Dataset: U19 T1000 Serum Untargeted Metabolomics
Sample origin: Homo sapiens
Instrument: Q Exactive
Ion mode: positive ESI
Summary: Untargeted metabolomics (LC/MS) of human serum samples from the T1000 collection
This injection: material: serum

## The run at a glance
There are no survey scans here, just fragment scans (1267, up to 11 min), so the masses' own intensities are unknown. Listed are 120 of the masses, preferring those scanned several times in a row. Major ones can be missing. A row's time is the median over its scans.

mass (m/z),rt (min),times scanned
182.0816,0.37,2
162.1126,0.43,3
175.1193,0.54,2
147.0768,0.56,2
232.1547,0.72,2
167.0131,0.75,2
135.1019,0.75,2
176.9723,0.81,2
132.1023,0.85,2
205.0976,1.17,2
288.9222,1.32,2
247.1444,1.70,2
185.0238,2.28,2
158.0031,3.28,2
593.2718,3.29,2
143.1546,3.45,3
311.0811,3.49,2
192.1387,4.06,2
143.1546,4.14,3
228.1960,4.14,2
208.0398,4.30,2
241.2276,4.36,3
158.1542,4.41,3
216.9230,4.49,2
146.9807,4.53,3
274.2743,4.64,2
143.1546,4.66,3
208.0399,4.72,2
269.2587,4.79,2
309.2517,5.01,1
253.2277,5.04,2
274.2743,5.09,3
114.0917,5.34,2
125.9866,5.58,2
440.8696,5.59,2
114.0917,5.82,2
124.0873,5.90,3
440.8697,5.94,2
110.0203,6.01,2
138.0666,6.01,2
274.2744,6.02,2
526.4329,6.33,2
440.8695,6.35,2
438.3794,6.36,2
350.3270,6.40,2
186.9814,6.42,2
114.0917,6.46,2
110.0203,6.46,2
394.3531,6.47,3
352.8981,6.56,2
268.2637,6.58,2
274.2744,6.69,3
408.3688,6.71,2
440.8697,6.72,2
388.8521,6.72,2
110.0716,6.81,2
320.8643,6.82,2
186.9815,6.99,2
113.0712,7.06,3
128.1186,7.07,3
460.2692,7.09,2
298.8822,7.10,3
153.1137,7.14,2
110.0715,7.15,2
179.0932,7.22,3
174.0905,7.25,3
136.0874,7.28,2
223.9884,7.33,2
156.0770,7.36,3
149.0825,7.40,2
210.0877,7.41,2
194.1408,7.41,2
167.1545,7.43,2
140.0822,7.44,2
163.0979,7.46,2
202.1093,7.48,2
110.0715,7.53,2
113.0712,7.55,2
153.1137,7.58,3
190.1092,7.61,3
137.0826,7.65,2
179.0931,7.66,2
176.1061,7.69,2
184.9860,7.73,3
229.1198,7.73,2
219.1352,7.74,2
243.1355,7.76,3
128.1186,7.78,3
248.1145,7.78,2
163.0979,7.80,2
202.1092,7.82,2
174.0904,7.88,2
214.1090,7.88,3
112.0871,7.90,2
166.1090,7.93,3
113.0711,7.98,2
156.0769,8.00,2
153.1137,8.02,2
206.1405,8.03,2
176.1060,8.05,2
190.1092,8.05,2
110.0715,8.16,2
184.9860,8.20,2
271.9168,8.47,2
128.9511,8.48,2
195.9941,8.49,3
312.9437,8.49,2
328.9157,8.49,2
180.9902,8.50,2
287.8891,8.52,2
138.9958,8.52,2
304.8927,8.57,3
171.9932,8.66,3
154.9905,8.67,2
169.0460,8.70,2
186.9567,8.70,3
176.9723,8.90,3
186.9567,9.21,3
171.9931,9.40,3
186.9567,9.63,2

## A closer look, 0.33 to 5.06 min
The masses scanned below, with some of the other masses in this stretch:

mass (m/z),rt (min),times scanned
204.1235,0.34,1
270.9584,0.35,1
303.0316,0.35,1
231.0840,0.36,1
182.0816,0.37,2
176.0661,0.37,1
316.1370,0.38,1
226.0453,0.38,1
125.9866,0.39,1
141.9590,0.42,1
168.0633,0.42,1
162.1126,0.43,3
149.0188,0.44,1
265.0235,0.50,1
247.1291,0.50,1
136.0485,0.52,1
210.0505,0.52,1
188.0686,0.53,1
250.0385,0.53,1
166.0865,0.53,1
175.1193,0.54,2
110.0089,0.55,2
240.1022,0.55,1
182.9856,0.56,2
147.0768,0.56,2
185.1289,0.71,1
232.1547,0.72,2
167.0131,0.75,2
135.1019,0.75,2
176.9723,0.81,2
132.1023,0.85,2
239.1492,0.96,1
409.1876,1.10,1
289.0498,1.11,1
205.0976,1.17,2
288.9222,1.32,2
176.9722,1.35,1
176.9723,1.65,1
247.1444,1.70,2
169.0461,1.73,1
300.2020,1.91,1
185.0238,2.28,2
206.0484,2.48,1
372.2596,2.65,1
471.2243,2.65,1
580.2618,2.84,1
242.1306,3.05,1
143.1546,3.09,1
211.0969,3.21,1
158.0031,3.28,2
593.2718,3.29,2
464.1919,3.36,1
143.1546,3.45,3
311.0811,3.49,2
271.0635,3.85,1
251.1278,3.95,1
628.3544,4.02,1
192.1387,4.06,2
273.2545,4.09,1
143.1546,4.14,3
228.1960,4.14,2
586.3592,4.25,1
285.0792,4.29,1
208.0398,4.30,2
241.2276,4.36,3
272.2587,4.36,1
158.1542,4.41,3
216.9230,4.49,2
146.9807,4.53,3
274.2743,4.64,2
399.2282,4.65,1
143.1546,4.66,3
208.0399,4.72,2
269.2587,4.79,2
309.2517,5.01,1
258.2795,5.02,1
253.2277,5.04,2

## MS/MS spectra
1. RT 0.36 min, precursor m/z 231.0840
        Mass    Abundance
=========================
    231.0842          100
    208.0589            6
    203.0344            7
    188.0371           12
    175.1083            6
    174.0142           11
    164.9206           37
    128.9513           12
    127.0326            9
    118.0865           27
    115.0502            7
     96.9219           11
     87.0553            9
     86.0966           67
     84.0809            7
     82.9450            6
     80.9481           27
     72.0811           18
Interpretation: Low-mass fragments fit 115.0502 C4H7N2O2+, 87.0553 C3H7N2O+, 84.0809 C5H10N+, 72.0811 C4H10N+.

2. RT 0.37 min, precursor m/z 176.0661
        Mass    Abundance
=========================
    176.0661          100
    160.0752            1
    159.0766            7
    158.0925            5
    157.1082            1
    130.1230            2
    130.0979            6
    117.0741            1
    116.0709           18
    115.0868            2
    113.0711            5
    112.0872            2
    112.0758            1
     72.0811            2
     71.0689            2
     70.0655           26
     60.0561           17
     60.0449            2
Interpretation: Best ion formula, uncertain: C5H10N3O4+. May be an in-source fragment.
Annotated peaks:
- m/z 60.0449 C2H6NO+
- m/z 70.0655 C4H8N+
- m/z 72.0811 C4H10N+
- m/z 176.0661 precursor

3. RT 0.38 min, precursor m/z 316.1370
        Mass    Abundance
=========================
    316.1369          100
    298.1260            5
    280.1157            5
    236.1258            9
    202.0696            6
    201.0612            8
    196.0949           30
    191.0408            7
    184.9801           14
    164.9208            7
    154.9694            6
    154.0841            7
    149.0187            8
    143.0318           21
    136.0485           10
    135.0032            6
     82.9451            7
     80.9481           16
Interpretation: [M+Na]+ of C12H23NO7; probably CC(C)CC(NC(C=O)C(O)C(O)C(O)CO)C(=O)O or a near isomer.
Possible structures for C12H23NO7 [M+Na]+ (probability):
- CC(C)CC(NC(C=O)C(O)C(O)C(O)CO)C(=O)O (24%)
- CCC(C)C(NC(C=O)C(O)C(O)C(O)CO)C(=O)O (in silico) (4%)
- none of these (72%)
Annotated peaks:
- m/z 143.0318 C4H8NaO4+
- m/z 154.0841 C6H13NNaO2+
- m/z 196.0949 C8H15NNaO3+
- m/z 202.0696 C6H13NNaO5+
- m/z 236.1258 C11H19NNaO3+
- m/z 298.1260 C12H21NNaO6+
- m/z 316.1369 precursor

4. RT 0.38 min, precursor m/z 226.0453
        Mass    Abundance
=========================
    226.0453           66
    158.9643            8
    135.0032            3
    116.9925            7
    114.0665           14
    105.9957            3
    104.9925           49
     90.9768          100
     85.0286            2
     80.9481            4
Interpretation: Likely inorganic or metal-containing ion.

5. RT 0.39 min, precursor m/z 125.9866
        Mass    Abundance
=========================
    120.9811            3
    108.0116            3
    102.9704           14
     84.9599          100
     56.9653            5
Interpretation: Reads as calcium adduct ion (CaC3H4NO2+).

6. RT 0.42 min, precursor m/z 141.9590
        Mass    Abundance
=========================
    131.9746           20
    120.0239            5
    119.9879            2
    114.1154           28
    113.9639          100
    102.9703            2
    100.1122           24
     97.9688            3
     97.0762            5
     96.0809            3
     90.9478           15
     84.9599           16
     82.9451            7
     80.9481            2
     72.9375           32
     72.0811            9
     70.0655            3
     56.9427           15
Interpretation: Likely inorganic or metal-containing ion.

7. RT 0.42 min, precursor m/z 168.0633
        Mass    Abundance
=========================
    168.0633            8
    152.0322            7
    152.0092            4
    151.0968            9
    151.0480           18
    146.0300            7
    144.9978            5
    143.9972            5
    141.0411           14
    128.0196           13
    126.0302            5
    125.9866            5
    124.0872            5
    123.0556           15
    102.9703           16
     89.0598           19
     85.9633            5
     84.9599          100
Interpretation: Composition C6H11NNaO3+; not identified further. This ion alone may not settle the call. Some main peaks are unassigned, so the spectrum may be mixed.

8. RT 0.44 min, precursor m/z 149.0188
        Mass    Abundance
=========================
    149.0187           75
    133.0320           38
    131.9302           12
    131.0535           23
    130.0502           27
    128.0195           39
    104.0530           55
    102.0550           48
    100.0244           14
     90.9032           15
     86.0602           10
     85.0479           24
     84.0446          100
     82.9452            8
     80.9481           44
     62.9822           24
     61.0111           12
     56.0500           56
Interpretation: Unassigned.

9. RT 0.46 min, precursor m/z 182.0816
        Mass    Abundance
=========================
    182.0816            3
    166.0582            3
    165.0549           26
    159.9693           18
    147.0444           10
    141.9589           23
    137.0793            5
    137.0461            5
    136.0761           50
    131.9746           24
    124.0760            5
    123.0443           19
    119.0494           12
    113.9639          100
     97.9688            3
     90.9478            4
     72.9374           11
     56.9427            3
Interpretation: Composition C9H12NO3+; not identified further. Some main peaks are unassigned, so the spectrum may be mixed.

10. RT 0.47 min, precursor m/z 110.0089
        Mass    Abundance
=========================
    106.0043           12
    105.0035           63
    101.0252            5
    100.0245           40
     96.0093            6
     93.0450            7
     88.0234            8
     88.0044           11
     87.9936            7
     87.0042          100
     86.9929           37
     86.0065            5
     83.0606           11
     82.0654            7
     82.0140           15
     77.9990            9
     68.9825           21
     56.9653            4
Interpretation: Reads as magnesium adduct ion (MgC3H4NO2+).

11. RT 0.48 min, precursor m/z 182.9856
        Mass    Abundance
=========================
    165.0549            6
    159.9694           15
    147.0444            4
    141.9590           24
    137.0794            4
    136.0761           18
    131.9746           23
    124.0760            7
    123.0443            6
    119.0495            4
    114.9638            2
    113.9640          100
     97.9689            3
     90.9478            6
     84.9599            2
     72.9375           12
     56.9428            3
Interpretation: Reads as iron adduct ion (FeC5H7N2O2+).

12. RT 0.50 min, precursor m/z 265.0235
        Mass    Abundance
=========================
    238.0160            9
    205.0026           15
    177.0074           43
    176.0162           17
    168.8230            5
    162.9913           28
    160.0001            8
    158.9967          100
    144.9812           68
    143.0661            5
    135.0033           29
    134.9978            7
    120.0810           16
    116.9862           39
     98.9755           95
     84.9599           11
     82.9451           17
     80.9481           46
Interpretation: Reads as calcium adduct ion (CaC7H13O8+). This scan alone may not settle the call.

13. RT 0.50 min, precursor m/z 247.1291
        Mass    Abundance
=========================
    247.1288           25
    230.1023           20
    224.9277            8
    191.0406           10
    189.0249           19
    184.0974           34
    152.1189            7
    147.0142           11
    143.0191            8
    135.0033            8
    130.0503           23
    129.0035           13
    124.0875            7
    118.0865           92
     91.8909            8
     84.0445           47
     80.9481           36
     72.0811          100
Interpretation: Tentatively gamma-glutamylvaline, CC(C)C(NC(=O)CCC(N)C(=O)O)C(=O)O (C10H18N2O5, [M+H]+). Class: Carboxylic acids and derivatives.
Possible structures for C10H18N2O5 [M+H]+ (probability):
- gamma-glutamylvaline, CC(C)C(NC(=O)CCC(N)C(=O)O)C(=O)O (67%)
- 2-amino-5-[[(1S)-1-carboxybutyl]amino]-5-oxopentanoic acid, CCCC(NC(=O)CCC(N)C(=O)O)C(=O)O (4%)
- none of these (29%)
Annotated peaks:
- m/z 72.0811 C4H10N+
- m/z 84.0445 C4H6NO+
- m/z 118.0865 C5H12NO2+
- m/z 130.0503 C5H8NO3+
- m/z 135.0033 C2H3N2O5+
- m/z 184.0974 C9H14NO3+
- m/z 230.1023 C10H16NO5+
- m/z 247.1288 precursor

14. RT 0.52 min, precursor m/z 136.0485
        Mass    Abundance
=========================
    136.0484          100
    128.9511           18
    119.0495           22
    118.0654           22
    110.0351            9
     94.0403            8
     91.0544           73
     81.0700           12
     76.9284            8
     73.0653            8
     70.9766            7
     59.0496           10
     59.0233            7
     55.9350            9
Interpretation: Best ion formula, uncertain: C4H7N3NaO+. This ion alone may not settle the call.

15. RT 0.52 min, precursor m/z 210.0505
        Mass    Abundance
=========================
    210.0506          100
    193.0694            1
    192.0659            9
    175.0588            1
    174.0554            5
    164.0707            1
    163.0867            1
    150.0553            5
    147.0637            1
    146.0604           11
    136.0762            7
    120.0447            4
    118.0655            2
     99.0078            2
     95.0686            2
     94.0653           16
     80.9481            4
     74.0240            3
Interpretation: Low-mass fragments fit 99.0078 C4H3O3+, 74.0240 C2H4NO2+.

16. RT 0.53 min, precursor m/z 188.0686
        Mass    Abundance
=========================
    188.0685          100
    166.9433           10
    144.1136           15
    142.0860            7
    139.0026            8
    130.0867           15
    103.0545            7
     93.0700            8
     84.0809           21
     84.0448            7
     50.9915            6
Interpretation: Best ion formula, uncertain: C9H11NNaO2+. This ion alone may not settle the call.

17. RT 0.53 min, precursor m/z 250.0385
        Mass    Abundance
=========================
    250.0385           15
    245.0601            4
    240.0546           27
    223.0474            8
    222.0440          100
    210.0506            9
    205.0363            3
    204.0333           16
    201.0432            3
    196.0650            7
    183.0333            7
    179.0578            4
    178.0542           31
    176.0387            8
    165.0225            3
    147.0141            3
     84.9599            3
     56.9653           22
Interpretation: Reads as calcium adduct ion (CaC10H12NO4+).

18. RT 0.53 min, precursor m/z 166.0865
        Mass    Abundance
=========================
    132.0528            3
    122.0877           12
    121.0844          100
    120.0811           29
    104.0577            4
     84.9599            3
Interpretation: Composition C9H12NO2+; not identified further. Some main peaks are unassigned, so the spectrum may be mixed.

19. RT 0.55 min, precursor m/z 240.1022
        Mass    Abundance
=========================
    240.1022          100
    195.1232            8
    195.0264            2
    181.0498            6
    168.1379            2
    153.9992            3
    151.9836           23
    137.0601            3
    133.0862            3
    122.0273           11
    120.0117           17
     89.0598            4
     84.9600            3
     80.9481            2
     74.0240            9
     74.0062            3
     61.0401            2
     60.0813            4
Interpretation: Low-mass fragments fit 133.0862 C6H13O3+, 89.0598 C4H9O2+, 74.0240 C2H4NO2+, 60.0813 C3H10N+. Often a marker: 89.0598 (polyethylene glycol unit); isomers are possible.

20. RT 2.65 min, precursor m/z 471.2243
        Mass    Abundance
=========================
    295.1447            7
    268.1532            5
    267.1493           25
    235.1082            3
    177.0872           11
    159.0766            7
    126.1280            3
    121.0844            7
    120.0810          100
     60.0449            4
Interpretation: Likely formula C24H30N4O6 ([M+H]+, ion C24H31N4O6+). Class: Polypeptides.
Possible structures for C24H30N4O6 [M+H]+ (probability):
- CC(NC(=O)C(CO)NC(=O)C(Cc1ccccc1)NC(=O)C(N)Cc1ccccc1)C(=O)O (in silico) (21%)
- none of these (79%)
Annotated peaks:
- m/z 60.0449 C2H6NO+
- m/z 120.0810 C8H10N+
- m/z 159.0766 C6H11N2O3+
- m/z 177.0872 C6H13N2O4+
- m/z 267.1493 C17H19N2O+
- m/z 295.1447 C18H19N2O2+

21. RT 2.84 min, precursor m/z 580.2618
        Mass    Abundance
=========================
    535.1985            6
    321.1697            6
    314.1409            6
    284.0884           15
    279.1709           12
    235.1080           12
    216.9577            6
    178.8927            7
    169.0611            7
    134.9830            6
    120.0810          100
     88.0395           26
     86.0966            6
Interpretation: Likely formula C26H37N5O10 ([M+H]+, ion C26H38N5O10+). Class: Polypeptides.
Possible structures for C26H37N5O10 [M+H]+ (probability):
- CC(C)CC(NC(=O)C(Cc1ccccc1)NC(=O)C(CC(=O)O)NC(=O)CNC(=O)C(N)CCC(=O)O)C(=O)O (in silico) (6%)
- CCC(C)C(NC(=O)C(Cc1ccccc1)NC(=O)C(CC(=O)O)NC(=O)CNC(=O)C(N)CCC(=O)O)C(=O)O (in silico) (4%)
- none of these (90%)
Annotated peaks:
- m/z 86.0966 C5H12N+
- m/z 88.0395 C3H6NO2+
- m/z 120.0810 C8H10N+
- m/z 169.0611 C7H9N2O3+
- m/z 235.1080 C12H15N2O3+
- m/z 279.1709 C15H23N2O3+
- m/z 284.0884 C11H14N3O6+
- m/z 314.1409 C19H16N5+
- m/z 321.1697 C18H25O5+

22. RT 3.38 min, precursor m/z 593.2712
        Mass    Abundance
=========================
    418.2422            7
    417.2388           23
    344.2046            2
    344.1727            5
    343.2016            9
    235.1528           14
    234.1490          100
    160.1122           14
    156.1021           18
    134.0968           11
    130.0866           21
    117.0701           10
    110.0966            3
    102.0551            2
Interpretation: Likely formula C29H40N2O11 ([M+H]+, ion C29H41N2O11+). Class: Carboxylic acids and derivatives.
Possible structures for C29H40N2O11 [M+H]+ (probability):
- CCOC(=O)C(CCc1ccccc1)NC(C)C(=O)N1C(C(=O)OC2OC(C(=O)O)C(O)C(O)C2O)CC2CCCC21 (48%)
- CCOC(=O)C(CCc1ccccc1)NC(C)C(=O)N1C2CCC(CC2)C1C(=O)OC1OC(C(=O)O)C(O)C(O)C1O (in silico) (4%)
- none of these (48%)
Annotated peaks:
- m/z 117.0701 C9H9+
- m/z 130.0866 C6H12NO2+
- m/z 134.0968 C9H12N+
- m/z 156.1021 C8H14NO2+
- m/z 160.1122 C11H14N+
- m/z 234.1490 C14H20NO2+
- m/z 343.2016 C20H27N2O3+
- m/z 417.2388 C23H33N2O5+

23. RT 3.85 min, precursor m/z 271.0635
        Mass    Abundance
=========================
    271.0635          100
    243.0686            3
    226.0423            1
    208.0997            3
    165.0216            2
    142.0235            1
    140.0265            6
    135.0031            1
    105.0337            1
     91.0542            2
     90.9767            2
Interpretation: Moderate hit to Nordiazepam, O=C1CN=C(c2ccccc2)c2cc(Cl)ccc2N1; C15H11ClN2O as [M+H]+. The formula is firmer than the structure. Belongs to Organoheterocyclic compounds > Benzodiazepines.
Annotated peaks:
- m/z 91.0542 C7H7+
- m/z 105.0337 C7H5O+
- m/z 140.0265 C7H7ClN+
- m/z 165.0216 C8H6ClN2+
- m/z 208.0997 C14H12N2+•
- m/z 226.0423 C14H9ClN+
- m/z 243.0686 C14H12ClN2+
- m/z 271.0635 precursor

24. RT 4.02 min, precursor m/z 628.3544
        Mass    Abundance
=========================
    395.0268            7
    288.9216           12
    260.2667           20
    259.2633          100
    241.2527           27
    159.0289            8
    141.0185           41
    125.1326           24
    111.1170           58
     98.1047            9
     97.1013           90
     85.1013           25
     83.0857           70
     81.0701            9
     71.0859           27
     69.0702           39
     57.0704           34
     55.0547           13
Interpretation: Likely formula C28H50O14 ([M+NH4]+, ion C28H54NO14+). Class: Fatty Acyls.
Annotated peaks:
- m/z 55.0547 C4H7+
- m/z 57.0704 C4H9+
- m/z 69.0702 C5H9+
- m/z 71.0859 C5H11+
- m/z 81.0701 C6H9+
- m/z 83.0857 C6H11+
- m/z 85.1013 C6H13+
- m/z 97.1013 C7H13+
- m/z 111.1170 C8H15+
- m/z 125.1326 C9H17+
- m/z 141.0185 C6H5O4+
- m/z 159.0289 C6H7O5+
- m/z 241.2527 C16H33O+
- m/z 259.2633 C16H35O2+

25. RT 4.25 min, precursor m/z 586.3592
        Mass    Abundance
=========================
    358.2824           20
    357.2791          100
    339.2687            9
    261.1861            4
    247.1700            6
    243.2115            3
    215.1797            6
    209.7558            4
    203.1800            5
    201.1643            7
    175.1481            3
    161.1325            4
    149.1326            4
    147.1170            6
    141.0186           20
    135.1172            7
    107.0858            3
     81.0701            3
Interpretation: Likely formula C30H48O10 ([M+NH4]+, ion C30H52NO10+). Class: Steroids and steroid derivatives.
Possible structures for C30H48O10 [M+NH4]+ (probability):
- CC(CCC(=O)O)C1CCC2C3C(O)CC4CC(OC5OC(C(=O)O)C(O)C(O)C5O)CCC4(C)C3CCC12C (14%)
- chenodeoxycholoyl-24-O-(beta-glucuronate), CC(CCC(=O)OC1OC(C(=O)O)C(O)C(O)C1O)C1CCC2C3C(O)CC4CC(O)CCC4(C)C3CCC12C (11%)
- hyodeoxycholate 6-O-(beta-glucuronate), CC(CCC(=O)O)C1CCC2C3CC(OC4OC(C(=O)O)C(O)C(O)C4O)C4CC(O)CCC4(C)C3CCC12C (6%)
- deoxycholic acid 3-glucuronide, CC(CCC(=O)O)C1CCC2C3CCC4CC(OC5OC(C(=O)O)C(O)C(O)C5O)CCC4(C)C3CC(O)C12C (5%)
- none of these (64%)
Annotated peaks:
- m/z 135.1172 C10H15+
- m/z 141.0186 C6H5O4+
- m/z 147.1170 C11H15+
- m/z 149.1326 C11H17+
- m/z 201.1643 C15H21+
- m/z 203.1800 C15H23+
- m/z 215.1797 C16H23+
- m/z 247.1700 C16H23O2+
- m/z 261.1861 C17H25O2+
- m/z 357.2791 C24H37O2+

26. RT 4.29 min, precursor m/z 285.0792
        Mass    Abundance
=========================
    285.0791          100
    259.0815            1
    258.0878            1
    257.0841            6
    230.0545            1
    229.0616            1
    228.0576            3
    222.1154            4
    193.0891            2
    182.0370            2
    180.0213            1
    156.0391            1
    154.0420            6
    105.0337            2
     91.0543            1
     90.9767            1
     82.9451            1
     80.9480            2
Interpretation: Likely formula C16H13ClN2O ([M+H]+, ion C16H14ClN2O+). Class: Benzodiazepines.
Annotated peaks:
- m/z 91.0543 C7H7+
- m/z 105.0337 C7H5O+
- m/z 154.0420 C8H9ClN+
- m/z 180.0213 C9H7ClNO+
- m/z 182.0370 C9H9ClNO+
- m/z 193.0891 C14H11N+•
- m/z 222.1154 C15H14N2+•
- m/z 228.0576 C14H11ClN+
- m/z 257.0841 C15H14ClN2+
- m/z 285.0791 precursor

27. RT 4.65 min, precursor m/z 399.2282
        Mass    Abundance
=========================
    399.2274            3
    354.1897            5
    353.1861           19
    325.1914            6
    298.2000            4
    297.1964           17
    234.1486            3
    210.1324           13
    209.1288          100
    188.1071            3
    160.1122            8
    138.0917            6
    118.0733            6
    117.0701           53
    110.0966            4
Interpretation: Composition C23H31N2O4+; not identified further. Class: Carboxylic acids and derivatives.
Annotated peaks:
- m/z 110.0966 C7H12N+
- m/z 117.0701 C9H9+
- m/z 138.0917 C8H12NO+
- m/z 160.1122 C11H14N+
- m/z 209.1288 C11H17N2O2+
- m/z 297.1964 C19H25N2O+
- m/z 325.1914 C20H25N2O2+
- m/z 353.1861 C21H25N2O3+
- m/z 399.2274 precursor

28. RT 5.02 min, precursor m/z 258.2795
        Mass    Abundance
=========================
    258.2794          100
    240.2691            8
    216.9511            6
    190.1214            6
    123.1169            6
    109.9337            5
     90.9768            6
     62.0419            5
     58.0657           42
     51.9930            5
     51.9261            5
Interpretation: Composition C16H36NO+; not identified further.
Possible structures for C16H35NO [M+H]+ (probability):
- 1-(dimethylamino)tetradecan-3-ol, CCCCCCCCCCCC(O)CCN(C)C (11%)
- none of these (89%)
Annotated peaks:
- m/z 58.0657 C3H8N+
- m/z 123.1169 C9H15+
- m/z 240.2691 C16H34N+
- m/z 258.2794 precursor

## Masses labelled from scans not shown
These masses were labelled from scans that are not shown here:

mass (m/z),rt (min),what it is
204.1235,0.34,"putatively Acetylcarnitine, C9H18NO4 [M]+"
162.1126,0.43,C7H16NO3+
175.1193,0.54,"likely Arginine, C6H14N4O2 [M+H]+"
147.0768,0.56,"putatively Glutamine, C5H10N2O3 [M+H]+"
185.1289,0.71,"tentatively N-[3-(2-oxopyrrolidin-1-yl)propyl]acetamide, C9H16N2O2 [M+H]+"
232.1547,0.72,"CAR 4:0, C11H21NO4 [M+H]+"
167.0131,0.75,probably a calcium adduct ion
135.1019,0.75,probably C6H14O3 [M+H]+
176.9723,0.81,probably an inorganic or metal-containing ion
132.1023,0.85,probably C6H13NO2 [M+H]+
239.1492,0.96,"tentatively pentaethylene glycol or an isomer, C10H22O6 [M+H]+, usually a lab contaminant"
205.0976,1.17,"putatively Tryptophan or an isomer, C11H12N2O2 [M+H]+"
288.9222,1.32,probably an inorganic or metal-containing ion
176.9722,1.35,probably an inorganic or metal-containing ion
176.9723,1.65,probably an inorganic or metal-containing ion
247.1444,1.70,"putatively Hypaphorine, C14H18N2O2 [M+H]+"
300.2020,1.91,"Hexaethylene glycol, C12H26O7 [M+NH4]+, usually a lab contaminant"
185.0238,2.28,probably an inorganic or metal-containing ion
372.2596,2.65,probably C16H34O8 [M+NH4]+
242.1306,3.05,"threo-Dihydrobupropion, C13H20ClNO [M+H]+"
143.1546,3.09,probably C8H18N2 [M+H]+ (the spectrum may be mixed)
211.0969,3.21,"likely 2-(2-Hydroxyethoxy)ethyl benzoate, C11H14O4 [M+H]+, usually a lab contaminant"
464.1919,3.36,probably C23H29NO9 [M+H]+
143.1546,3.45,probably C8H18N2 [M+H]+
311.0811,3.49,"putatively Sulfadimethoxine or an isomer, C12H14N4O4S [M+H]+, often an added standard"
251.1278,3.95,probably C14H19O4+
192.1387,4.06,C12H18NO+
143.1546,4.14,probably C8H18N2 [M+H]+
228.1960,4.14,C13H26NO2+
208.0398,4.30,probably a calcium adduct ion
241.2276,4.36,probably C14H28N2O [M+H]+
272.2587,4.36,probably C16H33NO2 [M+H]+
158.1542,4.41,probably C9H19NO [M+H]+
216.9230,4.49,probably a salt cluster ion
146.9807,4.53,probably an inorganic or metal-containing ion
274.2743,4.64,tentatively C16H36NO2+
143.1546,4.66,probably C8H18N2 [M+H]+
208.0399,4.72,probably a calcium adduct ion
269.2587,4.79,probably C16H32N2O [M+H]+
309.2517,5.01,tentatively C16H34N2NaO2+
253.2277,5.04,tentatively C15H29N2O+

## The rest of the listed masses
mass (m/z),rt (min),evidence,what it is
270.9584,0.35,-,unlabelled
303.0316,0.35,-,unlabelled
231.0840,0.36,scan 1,unlabelled
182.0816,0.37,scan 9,probably C9H12NO3+ (the spectrum may be mixed)
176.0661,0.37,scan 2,tentatively C5H10N3O4+
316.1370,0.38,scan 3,"likely CC(C)CC(NC(C=O)C(O)C(O)C(O)CO)C(=O)O or an isomer, C12H23NO7 [M+Na]+"
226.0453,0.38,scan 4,probably an inorganic or metal-containing ion
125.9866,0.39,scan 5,probably a calcium adduct ion
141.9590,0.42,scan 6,probably an inorganic or metal-containing ion
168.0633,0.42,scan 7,probably C6H11NNaO3+ (the spectrum may be mixed)
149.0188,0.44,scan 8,unlabelled
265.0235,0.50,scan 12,probably a calcium adduct ion
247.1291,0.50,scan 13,"tentatively gamma-glutamylvaline, C10H18N2O5 [M+H]+"
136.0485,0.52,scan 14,tentatively C4H7N3NaO+
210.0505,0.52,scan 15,unlabelled
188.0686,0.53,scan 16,tentatively C9H11NNaO2+
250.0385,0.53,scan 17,probably a calcium adduct ion
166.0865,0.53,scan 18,probably C9H12NO2+ (the spectrum may be mixed)
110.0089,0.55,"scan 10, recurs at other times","probably a magnesium adduct ion (perhaps background, or a peak's tail)"
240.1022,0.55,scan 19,unlabelled
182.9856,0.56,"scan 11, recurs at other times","probably an iron adduct ion (perhaps background, or a peak's tail)"
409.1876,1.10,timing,probably [2M+H]+ of the molecule that gives 205.0976 (putatively Tryptophan or an isomer)
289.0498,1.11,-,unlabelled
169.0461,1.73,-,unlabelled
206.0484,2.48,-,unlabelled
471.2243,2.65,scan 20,probably C24H30N4O6 [M+H]+
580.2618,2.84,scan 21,probably C26H37N5O10 [M+H]+
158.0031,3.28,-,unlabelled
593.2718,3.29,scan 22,probably C29H40N2O11 [M+H]+
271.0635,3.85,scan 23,"tentatively Nordiazepam or an isomer, C15H11ClN2O [M+H]+"
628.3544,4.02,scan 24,probably C28H50O14 [M+NH4]+
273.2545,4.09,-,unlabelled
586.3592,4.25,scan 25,probably C30H48O10 [M+NH4]+
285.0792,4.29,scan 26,probably C16H13ClN2O [M+H]+
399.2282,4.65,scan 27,C23H31N2O4+
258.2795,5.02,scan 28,C16H36NO+

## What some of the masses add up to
- At 1.17 min, 2 masses probably come from one molecule, putatively Tryptophan or an isomer (C11H12N2O2): 205.0976 [M+H]+ and 409.1876 [2M+H]+.